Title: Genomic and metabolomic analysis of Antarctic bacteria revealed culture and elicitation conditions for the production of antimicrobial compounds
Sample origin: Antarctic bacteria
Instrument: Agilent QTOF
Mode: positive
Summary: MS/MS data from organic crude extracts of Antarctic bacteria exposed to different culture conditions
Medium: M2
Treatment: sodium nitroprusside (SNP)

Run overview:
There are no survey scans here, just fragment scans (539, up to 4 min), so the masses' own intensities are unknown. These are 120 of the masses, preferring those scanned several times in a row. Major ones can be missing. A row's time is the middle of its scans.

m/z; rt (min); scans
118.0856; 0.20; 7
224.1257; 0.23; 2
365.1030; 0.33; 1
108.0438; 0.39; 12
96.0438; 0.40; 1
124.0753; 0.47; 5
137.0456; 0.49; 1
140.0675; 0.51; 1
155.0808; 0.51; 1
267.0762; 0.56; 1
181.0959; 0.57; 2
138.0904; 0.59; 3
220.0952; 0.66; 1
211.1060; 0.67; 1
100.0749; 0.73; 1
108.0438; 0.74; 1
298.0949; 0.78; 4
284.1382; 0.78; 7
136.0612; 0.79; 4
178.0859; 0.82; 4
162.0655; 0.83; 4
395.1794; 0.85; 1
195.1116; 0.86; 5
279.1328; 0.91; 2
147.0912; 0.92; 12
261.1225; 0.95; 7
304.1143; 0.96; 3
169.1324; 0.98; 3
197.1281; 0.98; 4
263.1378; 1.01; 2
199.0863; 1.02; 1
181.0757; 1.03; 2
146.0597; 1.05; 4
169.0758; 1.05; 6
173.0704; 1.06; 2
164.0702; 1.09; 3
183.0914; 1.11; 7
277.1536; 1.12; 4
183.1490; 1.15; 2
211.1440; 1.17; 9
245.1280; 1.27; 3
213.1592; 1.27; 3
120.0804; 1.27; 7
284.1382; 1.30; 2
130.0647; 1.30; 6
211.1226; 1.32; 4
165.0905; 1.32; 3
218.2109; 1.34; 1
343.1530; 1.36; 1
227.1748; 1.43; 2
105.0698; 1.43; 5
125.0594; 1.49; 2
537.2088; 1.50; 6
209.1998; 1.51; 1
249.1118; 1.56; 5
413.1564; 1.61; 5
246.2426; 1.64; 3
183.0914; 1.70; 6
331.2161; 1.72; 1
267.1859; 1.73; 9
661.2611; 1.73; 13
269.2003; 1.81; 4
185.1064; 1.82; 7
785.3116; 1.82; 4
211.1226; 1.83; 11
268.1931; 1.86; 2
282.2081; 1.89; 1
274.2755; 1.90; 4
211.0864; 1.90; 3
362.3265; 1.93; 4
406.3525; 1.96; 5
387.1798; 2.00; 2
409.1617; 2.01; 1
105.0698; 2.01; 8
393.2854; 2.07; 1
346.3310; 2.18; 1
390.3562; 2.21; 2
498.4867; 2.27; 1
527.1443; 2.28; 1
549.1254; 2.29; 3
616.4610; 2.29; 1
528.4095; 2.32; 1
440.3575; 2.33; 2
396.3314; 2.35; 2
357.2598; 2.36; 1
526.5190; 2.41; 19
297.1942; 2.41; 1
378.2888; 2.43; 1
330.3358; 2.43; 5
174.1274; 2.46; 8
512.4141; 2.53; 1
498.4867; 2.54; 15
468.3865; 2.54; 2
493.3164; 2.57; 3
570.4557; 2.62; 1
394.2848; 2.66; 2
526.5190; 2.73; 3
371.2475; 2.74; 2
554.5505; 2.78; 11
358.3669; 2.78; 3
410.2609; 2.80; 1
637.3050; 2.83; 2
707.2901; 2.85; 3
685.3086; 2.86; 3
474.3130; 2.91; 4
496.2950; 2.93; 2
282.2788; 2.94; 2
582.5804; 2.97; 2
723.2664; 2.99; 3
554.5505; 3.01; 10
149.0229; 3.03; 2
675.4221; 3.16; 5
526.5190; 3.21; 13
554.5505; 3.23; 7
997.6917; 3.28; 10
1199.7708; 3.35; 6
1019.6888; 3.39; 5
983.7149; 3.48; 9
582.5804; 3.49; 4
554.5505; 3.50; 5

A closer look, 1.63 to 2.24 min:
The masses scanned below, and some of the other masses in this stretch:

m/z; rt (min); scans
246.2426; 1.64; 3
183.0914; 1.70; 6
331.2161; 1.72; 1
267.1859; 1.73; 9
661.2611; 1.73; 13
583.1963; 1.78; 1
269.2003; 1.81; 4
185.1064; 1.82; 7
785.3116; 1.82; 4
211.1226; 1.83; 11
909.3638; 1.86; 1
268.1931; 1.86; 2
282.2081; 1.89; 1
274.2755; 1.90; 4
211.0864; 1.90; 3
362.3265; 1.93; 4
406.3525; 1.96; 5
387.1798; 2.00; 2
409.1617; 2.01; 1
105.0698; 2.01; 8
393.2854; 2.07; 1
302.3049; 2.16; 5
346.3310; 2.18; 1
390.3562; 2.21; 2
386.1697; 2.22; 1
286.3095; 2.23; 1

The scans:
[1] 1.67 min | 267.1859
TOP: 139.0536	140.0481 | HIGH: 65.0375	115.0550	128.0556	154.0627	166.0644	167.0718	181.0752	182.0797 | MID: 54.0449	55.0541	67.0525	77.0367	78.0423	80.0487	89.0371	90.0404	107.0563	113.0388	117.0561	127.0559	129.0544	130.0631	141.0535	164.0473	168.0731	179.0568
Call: Reads as calcium adduct ion (CaC14H29NO+).

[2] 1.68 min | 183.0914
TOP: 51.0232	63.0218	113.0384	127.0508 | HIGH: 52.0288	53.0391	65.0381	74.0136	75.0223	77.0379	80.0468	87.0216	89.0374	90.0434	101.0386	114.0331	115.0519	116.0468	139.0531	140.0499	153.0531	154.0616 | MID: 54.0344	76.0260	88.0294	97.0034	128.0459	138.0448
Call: C12H11N2+; most likely C12H10N2 as [M+H]+. No structure assigned.
Structure candidates for C12H10N2 [M+H]+, most likely first:
5,10-dihydrophenazine, c1ccc2c(c1)Nc1ccccc1N2 (7%)
9H-carbazol-3-amine, Nc1ccc2[nH]c3ccccc3c2c1 (5%)
other (88%)
Annotated peaks:
51.0232 C4H3+
53.0391 C4H5+
54.0344 C3H4N+
63.0218 C5H3+
65.0381 C5H5+
77.0379 C6H5+
89.0374 C7H5+ (loss of C5H6N2)
101.0386 C8H5+ (loss of C4H6N2)
113.0384 C9H5+ (loss of C3H6N2)
139.0531 C11H7+ (loss of CH4N2)
140.0499 C10H6N+ (loss of C2H5N)

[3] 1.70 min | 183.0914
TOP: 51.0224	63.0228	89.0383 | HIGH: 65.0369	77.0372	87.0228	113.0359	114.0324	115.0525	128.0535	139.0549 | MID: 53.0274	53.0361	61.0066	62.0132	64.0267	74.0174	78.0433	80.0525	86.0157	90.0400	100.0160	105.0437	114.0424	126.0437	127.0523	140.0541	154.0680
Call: C12H11N2+; most likely C12H10N2 as [M+H]+. No structure assigned.
Structure candidates for C12H10N2 [M+H]+, most likely first:
5,10-dihydrophenazine, c1ccc2c(c1)Nc1ccccc1N2 (7%)
9H-carbazol-3-amine, Nc1ccc2[nH]c3ccccc3c2c1 (5%)
other (88%)
Annotated peaks:
51.0224 C4H3+
63.0228 C5H3+
65.0369 C5H5+
77.0372 C6H5+
89.0383 C7H5+ (loss of C5H6N2)
105.0437 C6H5N2+ (loss of C6H6)
115.0525 C9H7+ (loss of C3H4N2)
127.0523 C10H7+ (loss of C2H4N2)
139.0549 C11H7+ (loss of CH4N2)

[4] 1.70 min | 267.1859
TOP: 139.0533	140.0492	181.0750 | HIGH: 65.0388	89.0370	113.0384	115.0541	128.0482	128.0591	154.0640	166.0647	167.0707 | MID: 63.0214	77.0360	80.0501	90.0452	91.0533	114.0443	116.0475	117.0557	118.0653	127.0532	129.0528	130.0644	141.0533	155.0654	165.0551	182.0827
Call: Reads as calcium adduct ion (CaC14H29NO+).

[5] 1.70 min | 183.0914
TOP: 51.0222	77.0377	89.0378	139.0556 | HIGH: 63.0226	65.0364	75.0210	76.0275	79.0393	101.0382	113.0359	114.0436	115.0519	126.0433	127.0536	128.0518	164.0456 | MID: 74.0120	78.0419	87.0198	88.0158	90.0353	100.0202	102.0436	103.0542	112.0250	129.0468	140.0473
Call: Ion formula C12H11N2+; adduct and structure open. This scan alone may not settle the call. Some main peaks are unassigned, so the spectrum may be mixed.

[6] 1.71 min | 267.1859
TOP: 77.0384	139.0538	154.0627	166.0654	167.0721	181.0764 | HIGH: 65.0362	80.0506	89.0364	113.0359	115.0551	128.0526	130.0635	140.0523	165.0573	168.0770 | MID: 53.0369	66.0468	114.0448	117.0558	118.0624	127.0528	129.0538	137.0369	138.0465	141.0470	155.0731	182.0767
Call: Reads as calcium adduct ion (CaC14H29NO+).

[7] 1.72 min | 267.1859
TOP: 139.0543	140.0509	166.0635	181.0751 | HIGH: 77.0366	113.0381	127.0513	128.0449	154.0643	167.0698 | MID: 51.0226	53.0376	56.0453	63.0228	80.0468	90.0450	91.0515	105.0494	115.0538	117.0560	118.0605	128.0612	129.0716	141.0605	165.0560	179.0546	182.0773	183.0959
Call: Reads as calcium adduct ion (CaC14H29NO+).

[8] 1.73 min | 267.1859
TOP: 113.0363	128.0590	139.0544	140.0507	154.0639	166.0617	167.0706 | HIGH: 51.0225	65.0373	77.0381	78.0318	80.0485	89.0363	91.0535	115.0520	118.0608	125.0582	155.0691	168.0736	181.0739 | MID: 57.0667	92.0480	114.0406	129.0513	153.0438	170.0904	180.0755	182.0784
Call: Reads as calcium adduct ion (CaC14H29NO+).

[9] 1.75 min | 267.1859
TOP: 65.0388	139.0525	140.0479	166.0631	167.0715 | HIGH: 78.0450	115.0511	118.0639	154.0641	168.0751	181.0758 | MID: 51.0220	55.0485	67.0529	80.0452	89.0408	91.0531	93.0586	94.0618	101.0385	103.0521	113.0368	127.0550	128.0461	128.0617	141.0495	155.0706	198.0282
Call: Reads as calcium adduct ion (CaC14H29NO+).

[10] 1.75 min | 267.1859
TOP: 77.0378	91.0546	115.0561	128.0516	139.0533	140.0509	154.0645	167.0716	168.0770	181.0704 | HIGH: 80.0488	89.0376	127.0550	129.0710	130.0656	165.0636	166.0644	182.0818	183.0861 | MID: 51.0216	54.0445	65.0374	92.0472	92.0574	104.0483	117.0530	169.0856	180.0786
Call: Ion formula C18H23N2+; adduct and structure open. This scan alone may not settle the call.
Annotated peaks:
51.0216 C4H3+
65.0374 C5H5+
77.0378 C6H5+
80.0488 C5H6N+
89.0376 C7H5+
91.0546 C7H7+
104.0483 C7H6N+
127.0550 C10H7+
129.0710 C10H9+
130.0656 C9H8N+
139.0533 C11H7+
154.0645 C11H8N+
166.0644 C12H8N+
180.0786 C13H10N+ (loss of C5H13N)

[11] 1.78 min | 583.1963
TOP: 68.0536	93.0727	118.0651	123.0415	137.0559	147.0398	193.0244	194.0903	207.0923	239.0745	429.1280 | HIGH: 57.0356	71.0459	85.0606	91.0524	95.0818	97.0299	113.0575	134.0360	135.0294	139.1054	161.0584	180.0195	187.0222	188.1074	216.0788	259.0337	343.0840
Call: Low-mass fragments fit 118.0651 C8H8N+. No formula scored well. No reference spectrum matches.

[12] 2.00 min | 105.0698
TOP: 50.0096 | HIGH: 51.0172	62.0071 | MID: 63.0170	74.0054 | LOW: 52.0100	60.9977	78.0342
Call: Ion formula C8H9+; adduct and structure open. Some main peaks are unassigned, so the spectrum may be mixed.

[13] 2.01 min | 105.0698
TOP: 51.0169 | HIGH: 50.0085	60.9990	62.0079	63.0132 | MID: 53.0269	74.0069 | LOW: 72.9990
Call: Ion formula C8H9+; adduct and structure open. Some main peaks are unassigned, so the spectrum may be mixed.

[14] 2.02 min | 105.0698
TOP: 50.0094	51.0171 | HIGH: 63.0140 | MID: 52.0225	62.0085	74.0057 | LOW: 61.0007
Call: Ion formula C8H9+; adduct and structure open. Some main peaks are unassigned, so the spectrum may be mixed.

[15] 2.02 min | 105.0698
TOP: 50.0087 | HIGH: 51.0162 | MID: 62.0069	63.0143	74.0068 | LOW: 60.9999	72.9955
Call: Ion formula C8H9+; adduct and structure open. Some main peaks are unassigned, so the spectrum may be mixed.

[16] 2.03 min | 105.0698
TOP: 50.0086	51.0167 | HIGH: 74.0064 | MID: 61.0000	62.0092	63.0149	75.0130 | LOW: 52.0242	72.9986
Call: Ion formula C8H9+; adduct and structure open. Some main peaks are unassigned, so the spectrum may be mixed.

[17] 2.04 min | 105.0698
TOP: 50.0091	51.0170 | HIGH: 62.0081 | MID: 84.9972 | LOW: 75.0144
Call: Ion formula C8H9+; adduct and structure open. Some main peaks are unassigned, so the spectrum may be mixed.

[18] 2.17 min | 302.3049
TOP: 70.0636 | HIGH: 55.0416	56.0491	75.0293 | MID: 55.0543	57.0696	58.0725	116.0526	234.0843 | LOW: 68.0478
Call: C18H40NO2+; most likely C18H39NO2 as [M+H]+. No structure assigned. Class: Organonitrogen compounds.
Annotated peaks:
55.0543 C4H7+
56.0491 C3H6N+
57.0696 C4H9+
70.0636 C4H8N+

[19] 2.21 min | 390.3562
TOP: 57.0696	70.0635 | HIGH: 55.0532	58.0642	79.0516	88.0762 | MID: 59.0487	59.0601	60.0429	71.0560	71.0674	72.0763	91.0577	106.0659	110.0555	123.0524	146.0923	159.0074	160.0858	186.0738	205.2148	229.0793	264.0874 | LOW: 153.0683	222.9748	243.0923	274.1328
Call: Low-mass fragments fit 88.0762 C4H10NO+, 70.0635 C4H8N+, 60.0429 C2H6NO+, 59.0601 C2H7N2+, 59.0487 C3H7O+, 58.0642 C3H8N+, 57.0696 C4H9+, 55.0532 C4H7+. Possible markers: 70.0635 (proline immonium). Candidate ion formulas, none certain: C22H48NO4+ 0.47. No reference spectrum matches.

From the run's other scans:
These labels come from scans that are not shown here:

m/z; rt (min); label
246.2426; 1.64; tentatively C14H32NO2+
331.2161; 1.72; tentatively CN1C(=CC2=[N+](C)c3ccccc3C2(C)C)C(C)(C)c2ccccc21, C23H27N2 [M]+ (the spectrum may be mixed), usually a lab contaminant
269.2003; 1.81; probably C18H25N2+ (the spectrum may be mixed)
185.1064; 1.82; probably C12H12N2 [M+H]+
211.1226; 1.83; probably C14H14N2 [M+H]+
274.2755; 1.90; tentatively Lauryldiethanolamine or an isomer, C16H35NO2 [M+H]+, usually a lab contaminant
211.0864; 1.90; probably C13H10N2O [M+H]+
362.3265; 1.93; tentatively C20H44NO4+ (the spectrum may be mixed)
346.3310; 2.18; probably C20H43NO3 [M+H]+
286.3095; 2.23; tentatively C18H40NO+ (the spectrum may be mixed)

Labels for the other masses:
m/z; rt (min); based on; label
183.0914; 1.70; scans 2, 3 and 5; probably C12H10N2 [M+H]+
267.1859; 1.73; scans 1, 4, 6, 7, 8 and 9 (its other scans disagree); probably a calcium adduct ion
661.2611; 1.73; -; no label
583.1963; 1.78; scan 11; no label
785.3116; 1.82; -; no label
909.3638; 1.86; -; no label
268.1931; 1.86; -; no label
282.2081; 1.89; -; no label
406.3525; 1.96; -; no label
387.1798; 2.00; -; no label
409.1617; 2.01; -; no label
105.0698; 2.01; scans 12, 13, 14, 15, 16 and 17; probably C8H9+ (the spectrum may be mixed)
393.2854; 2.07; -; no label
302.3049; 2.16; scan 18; probably C18H39NO2 [M+H]+
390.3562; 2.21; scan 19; no label
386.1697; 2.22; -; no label